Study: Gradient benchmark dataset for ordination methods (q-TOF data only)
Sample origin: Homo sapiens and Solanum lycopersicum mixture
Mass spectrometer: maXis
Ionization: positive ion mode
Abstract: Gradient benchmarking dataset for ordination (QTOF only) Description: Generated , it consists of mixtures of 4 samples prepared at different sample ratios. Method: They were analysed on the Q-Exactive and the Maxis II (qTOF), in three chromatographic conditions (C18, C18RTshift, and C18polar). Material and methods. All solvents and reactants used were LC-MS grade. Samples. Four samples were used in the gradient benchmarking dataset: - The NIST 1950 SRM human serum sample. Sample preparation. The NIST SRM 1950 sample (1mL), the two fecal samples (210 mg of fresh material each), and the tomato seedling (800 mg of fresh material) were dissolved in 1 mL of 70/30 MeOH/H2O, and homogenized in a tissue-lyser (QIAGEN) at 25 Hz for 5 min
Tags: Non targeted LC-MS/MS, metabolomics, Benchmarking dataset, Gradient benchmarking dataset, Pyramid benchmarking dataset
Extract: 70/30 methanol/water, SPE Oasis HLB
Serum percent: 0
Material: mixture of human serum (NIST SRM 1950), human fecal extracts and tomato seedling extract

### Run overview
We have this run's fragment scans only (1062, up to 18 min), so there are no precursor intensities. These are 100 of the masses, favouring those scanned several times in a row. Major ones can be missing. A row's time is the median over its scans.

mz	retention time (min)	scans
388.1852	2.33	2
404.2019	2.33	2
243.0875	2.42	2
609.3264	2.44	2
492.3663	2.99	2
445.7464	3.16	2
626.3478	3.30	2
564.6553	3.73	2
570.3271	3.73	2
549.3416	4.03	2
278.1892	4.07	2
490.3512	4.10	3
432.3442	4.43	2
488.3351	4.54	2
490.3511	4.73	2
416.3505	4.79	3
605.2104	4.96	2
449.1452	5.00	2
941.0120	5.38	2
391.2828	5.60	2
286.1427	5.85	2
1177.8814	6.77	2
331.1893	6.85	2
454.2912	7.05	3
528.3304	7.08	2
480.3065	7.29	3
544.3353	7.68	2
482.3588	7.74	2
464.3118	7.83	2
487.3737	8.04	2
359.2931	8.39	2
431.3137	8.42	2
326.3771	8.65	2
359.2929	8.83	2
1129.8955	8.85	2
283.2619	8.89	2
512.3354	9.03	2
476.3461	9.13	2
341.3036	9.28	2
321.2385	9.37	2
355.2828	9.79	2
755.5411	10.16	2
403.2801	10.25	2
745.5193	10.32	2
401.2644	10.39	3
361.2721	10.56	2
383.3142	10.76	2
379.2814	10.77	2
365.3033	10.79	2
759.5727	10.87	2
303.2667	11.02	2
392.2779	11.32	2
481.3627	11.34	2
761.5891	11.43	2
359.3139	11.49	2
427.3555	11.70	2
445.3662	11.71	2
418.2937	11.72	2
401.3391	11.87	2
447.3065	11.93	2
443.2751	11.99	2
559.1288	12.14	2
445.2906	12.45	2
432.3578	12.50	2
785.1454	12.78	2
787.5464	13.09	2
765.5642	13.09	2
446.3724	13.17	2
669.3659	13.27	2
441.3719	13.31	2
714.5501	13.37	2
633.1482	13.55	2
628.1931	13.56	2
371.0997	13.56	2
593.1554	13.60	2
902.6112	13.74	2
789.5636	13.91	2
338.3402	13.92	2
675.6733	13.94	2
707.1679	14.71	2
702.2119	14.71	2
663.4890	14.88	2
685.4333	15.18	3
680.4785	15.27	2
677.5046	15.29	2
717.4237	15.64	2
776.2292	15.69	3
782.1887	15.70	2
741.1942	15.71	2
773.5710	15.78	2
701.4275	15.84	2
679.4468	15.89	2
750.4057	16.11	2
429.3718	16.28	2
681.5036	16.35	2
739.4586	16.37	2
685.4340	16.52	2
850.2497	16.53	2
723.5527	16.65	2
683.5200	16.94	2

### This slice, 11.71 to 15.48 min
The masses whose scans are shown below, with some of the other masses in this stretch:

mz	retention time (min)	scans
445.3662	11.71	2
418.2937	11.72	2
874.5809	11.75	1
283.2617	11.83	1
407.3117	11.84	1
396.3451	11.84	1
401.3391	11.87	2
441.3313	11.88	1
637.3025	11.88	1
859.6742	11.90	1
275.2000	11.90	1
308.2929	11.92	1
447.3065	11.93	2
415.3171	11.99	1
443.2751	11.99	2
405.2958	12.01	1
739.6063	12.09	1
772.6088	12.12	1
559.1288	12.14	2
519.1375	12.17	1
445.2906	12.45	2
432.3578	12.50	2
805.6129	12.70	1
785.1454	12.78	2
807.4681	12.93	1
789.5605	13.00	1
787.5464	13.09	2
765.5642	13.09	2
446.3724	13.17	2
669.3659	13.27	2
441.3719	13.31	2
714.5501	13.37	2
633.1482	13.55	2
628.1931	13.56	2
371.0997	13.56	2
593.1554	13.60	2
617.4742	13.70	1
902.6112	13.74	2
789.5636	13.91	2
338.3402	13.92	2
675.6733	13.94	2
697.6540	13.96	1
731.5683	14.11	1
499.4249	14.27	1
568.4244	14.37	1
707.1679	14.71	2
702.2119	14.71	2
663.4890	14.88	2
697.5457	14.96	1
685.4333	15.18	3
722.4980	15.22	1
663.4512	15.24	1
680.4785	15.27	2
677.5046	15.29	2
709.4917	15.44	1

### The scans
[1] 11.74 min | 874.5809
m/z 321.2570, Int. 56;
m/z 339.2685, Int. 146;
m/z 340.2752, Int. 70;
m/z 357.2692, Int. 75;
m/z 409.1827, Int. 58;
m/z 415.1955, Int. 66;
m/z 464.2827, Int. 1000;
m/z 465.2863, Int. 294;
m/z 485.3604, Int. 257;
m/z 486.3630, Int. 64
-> C50H84NO9S+; most likely C50H83NO9S as [M+H]+. No structure assigned. Confidence 0.85.
Possible structures for C50H83NO9S [M+H]+ (probability): CC(CCC(=O)OC1CCC2(C)C(CCC3C2CC(O)C2(C)C(C(C)CCC(=O)NCCS(=O)(=O)O)CCC32)C1)C1CCC2C3C(O)CC4CC(O)CCC4(C)C3CCC12C (0.18); CC(CCC(=O)OC1CCC2(C)C(C1)CC(O)C1C2CCC2(C)C(C(C)CCC(=O)NCCS(=O)(=O)O)CCC12)C1CCC2C3C(O)CC4CC(O)CCC4(C)C3CCC12C (0.10); CC(CCC(=O)OC1CC2CC(O)CCC2(C)C2CCC3(C)C(C(C)CCC(=O)NCCS(=O)(=O)O)CCC3C12)C1CCC2C3C(O)CC4CC(O)CCC4(C)C3CCC12C (0.04); none of these (0.68)
Annotated peaks: 321.2570 = C24H33+; 339.2685 = C24H35O+; 415.1955 = C20H31O9+; 485.3604 = C31H49O4+

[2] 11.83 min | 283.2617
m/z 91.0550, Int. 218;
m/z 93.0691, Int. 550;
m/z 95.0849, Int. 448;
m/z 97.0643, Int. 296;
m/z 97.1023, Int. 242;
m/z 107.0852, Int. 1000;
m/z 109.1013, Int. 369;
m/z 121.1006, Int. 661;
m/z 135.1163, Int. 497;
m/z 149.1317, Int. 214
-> C18H35O2+; most likely C18H34O2 as [M+H]+. No structure assigned. Confidence 0.85. Class: Fatty Acyls.
Annotated peaks: 93.0691 = C7H9+; 95.0849 = C7H11+; 97.0643 = C6H9O+; 107.0852 = C8H11+; 109.1013 = C8H13+; 121.1006 = C9H13+; 135.1163 = C10H15+; 149.1317 = C11H17+

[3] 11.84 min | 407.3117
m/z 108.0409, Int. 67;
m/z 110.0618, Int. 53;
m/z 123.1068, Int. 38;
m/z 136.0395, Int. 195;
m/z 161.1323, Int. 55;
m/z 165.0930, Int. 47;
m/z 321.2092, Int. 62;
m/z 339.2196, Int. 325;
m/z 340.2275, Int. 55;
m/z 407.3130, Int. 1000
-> Composition C23H44NaO4+; not identified further. This ion alone may not settle the call.

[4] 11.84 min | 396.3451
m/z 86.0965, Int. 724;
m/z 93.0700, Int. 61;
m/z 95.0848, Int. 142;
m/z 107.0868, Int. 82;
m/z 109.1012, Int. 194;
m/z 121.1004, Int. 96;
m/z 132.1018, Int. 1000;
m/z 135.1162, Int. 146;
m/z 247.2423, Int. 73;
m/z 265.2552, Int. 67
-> A weak lead: FA 18:1 amide of leucine, C24H45NO3, [M+H]+. Confidence 0.51.
Annotated peaks: 86.0965 = C5H12N+; 93.0700 = C7H9+; 95.0848 = C7H11+; 109.1012 = C8H13+; 121.1004 = C9H13+; 132.1018 = C6H14NO2+; 135.1162 = C10H15+; 247.2423 = C18H31+

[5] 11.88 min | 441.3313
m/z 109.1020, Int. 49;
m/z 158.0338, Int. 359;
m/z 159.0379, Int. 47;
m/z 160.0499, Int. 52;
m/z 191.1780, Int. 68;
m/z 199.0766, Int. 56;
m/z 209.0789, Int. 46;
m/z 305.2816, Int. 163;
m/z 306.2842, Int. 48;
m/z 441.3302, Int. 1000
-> Ion formula probably C27H46NaO3+. This scan alone may not settle the call. Confidence 0.74.
Annotated peaks: 158.0338 = C8H7NaO2+•; 160.0499 = C8H9NaO2+•; 191.1780 = C14H23+; 305.2816 = C19H38NaO+; 441.3302 = C27H46NaO3+ precursor

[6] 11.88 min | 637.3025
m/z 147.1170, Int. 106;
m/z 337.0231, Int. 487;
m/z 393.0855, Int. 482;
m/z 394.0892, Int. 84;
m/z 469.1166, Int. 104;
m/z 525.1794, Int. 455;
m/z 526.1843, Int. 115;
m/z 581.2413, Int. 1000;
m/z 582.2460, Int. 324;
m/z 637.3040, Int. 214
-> Ion formula probably C33H51O8P2+. Confidence 0.58.
Possible structures for C33H50O8P2 [M+H]+ (probability): CC(C)(C)c1ccc(OP2(=O)OCC3(CO2)COP(=O)(Oc2ccc(C(C)(C)C)cc2C(C)(C)C)OC3)c(C(C)(C)C)c1 (0.47); none of these (0.53)
Annotated peaks: 147.1170 = C11H15+; 337.0231 = C11H15O8P2+; 393.0855 = C15H23O8P2+; 469.1166 = C21H27O8P2+; 525.1794 = C25H35O8P2+; 581.2413 = C29H43O8P2+ (C4H8 lost); 637.3040 = C33H51O8P2+ precursor

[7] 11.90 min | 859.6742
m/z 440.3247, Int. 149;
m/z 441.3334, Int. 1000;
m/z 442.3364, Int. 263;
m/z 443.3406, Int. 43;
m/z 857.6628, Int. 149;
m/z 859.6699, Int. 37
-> Ion formula probably C54H92NaO6+. Confidence 0.88. Class: Steroids and steroid derivatives.
Annotated peaks: 440.3247 = C27H45NaO3+•

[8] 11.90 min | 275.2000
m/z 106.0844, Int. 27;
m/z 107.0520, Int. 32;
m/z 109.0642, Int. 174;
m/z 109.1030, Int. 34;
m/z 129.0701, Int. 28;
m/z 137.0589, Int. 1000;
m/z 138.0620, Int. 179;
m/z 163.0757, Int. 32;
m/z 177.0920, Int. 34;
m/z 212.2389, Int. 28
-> Candidate ion formulas, none certain: C18H27O2+ 0.67. Assuming C18H27O2+: assigned product ions: 137.0589 C8H9O2+, 109.0642 C7H9O+.

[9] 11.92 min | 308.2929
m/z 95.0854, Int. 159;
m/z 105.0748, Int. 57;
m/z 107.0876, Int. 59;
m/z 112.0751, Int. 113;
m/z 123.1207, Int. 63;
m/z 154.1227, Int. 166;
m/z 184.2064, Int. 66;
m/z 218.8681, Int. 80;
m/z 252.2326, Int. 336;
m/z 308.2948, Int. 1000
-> Ion formula probably C20H38NO+. Confidence 0.85.
Possible structures for C20H37NO [M+H]+ (probability): 3-tert-butyl-5-cycloundecylpiperidin-2-one, CC(C)(C)C1CC(C2CCCCCCCCCC2)CNC1=O (0.08); 5,9-dimethyl-N-octyldeca-2,8-dienamide, CCCCCCCCNC(=O)C=CCC(C)CCC=C(C)C (0.05); none of these (0.87)
Annotated peaks: 95.0854 = C7H11+; 112.0751 = C6H10NO+; 154.1227 = C9H16NO+; 184.2064 = C12H26N+; 252.2326 = C16H30NO+ (C4H8 lost); 308.2948 = C20H38NO+ precursor

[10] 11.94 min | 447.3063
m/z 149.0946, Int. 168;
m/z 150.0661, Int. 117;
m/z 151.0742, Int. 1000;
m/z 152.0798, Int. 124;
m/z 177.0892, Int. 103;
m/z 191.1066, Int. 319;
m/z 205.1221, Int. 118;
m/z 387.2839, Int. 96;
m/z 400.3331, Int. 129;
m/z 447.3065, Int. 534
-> Ion formula probably C25H44NaO5+. This ion alone may not settle the call. Confidence 0.70.
Annotated peaks: 151.0742 = C9H11O2+; 191.1066 = C12H15O2+; 205.1221 = C13H17O2+; 447.3065 = C25H44NaO5+ precursor

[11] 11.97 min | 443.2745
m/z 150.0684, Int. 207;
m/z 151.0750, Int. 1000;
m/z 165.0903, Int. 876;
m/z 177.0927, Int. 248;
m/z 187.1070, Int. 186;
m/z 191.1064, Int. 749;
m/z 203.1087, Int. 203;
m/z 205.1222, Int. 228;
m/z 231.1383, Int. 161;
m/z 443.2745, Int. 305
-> Ion formula probably C25H40NaO5+. This scan alone may not settle the call. Confidence 0.73.
Annotated peaks: 151.0750 = C9H11O2+; 165.0903 = C10H13O2+; 191.1064 = C12H15O2+; 205.1222 = C13H17O2+; 231.1383 = C15H19O2+; 443.2745 = C25H40NaO5+ precursor

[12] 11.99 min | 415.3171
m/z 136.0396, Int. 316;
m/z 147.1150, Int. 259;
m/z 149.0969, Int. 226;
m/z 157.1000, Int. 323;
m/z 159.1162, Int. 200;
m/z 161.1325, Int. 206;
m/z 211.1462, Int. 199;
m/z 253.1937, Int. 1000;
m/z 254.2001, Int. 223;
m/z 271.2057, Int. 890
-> Ion formula probably C27H43O3+. This scan alone may not settle the call. Confidence 0.83.
Possible structures (probability): diosgenin, CC1CCC2(OC1)OC1CC3C4CC=C5CC(O)CCC5(C)C4CCC3(C)C1C2C as [M+H]+ (0.16); Pseudodiosgenin, CC1=C(CCC(C)CO)OC2CC3C4CC=C5CC(O)CCC5(C)C4CCC3(C)C12 as [M+H]+ (0.07); 3beta-HYDROXYISOALLOSPIROST-9(11)-ENE, CC1CCC2(OC1)OC1CC3C4CCC5CC(O)CCC5(C)C4=CCC3(C)C1C2C as [M+H]+ (0.06); 5beta-spirostan-1beta,3alpha-diol, CC1CCC2(OC1)OC1CC3C4CCC5CC(O)CC(O)C5(C)C4CCC3(C)C1C2C as [M+H-H2O]+ (0.03); none of these (0.68)
Annotated peaks: 157.1000 = C12H13+; 159.1162 = C12H15+; 161.1325 = C12H17+; 253.1937 = C19H25+; 271.2057 = C19H27O+

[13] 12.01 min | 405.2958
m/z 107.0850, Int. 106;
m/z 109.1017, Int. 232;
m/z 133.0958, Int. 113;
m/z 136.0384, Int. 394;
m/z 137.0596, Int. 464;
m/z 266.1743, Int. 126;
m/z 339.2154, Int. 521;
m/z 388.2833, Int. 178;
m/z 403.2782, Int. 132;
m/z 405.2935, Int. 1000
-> Fragments with one fitting formula: 137.0596 C8H9O2+, 107.0850 C8H11+.

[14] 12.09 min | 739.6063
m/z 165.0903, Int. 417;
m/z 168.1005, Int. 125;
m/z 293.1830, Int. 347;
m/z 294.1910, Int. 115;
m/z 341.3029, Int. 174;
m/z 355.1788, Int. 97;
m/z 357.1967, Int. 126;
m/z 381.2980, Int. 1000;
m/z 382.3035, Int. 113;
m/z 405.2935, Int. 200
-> Ion formula probably C42H84NaO8+. This scan alone may not settle the call. Confidence 0.84.
Annotated peaks: 165.0903 = C10H13O2+; 341.3029 = C21H41O3+

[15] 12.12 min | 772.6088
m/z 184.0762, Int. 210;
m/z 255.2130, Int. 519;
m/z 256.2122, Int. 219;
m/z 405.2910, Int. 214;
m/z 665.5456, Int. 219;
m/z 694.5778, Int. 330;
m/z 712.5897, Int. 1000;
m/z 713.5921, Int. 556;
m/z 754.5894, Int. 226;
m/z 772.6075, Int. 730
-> Mass differences fit C2H4O2 to 712.5897.

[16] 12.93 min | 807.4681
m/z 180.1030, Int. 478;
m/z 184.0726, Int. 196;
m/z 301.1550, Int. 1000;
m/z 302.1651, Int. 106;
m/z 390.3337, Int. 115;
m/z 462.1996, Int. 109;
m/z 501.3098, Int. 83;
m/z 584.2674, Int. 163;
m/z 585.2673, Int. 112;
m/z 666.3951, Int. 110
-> No confident match or formula.

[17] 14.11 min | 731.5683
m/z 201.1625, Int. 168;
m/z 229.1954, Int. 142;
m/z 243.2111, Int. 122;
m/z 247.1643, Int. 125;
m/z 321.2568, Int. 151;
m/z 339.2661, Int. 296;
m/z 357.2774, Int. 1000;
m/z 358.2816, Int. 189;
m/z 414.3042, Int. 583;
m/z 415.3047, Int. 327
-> No annotation.

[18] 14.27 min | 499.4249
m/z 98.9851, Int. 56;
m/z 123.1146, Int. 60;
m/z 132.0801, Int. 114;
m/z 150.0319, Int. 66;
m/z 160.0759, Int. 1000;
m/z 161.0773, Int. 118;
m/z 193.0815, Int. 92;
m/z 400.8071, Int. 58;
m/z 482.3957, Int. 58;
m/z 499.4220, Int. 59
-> Candidate ion formulas, none certain: C32H55N2O2+ 0.92. The first would be C32H54N2O2 as [M+H]+. Assuming C32H55N2O2+: peaks explained: 482.3957 C32H52NO2+, 160.0759 C10H10NO+, 132.0801 C9H10N+.

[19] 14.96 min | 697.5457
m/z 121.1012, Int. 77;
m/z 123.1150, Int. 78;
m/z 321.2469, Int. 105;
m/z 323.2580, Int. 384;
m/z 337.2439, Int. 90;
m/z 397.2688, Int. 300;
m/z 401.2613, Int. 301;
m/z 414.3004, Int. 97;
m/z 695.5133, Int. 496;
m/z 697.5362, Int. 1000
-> Fragments with one fitting formula: 121.1012 C9H13+.

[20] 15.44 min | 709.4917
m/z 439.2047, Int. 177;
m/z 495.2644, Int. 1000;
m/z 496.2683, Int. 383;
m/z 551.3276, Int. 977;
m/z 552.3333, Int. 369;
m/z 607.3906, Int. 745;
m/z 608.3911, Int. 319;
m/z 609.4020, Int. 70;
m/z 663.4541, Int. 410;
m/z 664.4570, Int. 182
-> Candidate ion formulas, none certain: C46H65N2O4+ 0.08.

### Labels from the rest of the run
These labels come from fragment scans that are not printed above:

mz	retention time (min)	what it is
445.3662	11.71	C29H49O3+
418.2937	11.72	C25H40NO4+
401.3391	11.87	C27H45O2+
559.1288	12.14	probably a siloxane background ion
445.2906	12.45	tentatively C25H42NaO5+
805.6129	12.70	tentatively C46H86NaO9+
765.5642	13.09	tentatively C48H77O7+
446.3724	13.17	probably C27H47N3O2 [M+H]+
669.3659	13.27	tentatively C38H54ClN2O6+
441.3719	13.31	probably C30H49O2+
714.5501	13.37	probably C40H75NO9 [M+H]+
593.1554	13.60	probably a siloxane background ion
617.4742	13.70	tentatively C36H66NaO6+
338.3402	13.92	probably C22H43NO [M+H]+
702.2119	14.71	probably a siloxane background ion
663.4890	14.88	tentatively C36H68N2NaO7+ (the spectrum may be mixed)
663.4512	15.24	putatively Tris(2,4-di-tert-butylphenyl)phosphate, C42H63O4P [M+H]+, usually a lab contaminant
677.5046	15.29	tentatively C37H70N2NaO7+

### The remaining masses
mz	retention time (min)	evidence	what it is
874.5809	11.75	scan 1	probably C50H83NO9S [M+H]+
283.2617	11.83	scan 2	probably C18H34O2 [M+H]+
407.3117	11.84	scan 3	probably C23H44NaO4+
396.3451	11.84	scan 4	tentatively FA 18:1 amide of leucine, C24H45NO3 [M+H]+
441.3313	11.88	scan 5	tentatively C27H46NaO3+
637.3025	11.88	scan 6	tentatively C33H51O8P2+
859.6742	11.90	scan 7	tentatively C54H92NaO6+
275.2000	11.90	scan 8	unlabelled
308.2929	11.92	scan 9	tentatively C20H38NO+
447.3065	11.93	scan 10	tentatively C25H44NaO5+
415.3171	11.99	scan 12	tentatively C27H43O3+
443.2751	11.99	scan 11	tentatively C25H40NaO5+
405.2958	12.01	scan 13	unlabelled
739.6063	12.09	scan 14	tentatively C42H84NaO8+
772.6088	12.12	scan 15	unlabelled
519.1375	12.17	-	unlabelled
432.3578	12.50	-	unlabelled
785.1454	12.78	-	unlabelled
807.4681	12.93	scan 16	unlabelled
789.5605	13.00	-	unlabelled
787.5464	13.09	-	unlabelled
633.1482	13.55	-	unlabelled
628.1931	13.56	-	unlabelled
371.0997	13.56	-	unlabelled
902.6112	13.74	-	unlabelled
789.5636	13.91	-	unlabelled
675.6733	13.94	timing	probably [2M+H]+ of the molecule that gives 338.3402 (C22H43NO)
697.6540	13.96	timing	probably [2M+Na]+ of the molecule that gives 338.3402 (C22H43NO)
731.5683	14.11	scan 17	unlabelled
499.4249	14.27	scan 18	unlabelled
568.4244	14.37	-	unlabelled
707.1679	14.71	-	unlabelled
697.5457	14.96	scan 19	unlabelled
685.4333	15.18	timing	probably [M+Na]+ of the molecule that gives 663.4512 (putatively Tris(2,4-di-tert-butylphenyl)phosphate), usually a lab contaminant
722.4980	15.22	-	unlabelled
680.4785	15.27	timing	probably [M+NH4]+ of the molecule that gives 663.4512 (putatively Tris(2,4-di-tert-butylphenyl)phosphate), usually a lab contaminant
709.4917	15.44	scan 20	unlabelled

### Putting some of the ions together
- At 13.92 min, 3 masses probably come from one molecule, C22H43NO: 338.3402 [M+H]+, 675.6733 [2M+H]+ and 697.6540 [2M+Na]+.
- At 15.24 min, 3 masses probably come from one molecule, putatively Tris(2,4-di-tert-butylphenyl)phosphate (C42H63O4P), usually a lab contaminant: 663.4512 [M+H]+, 685.4333 [M+Na]+ and 680.4785 [M+NH4]+.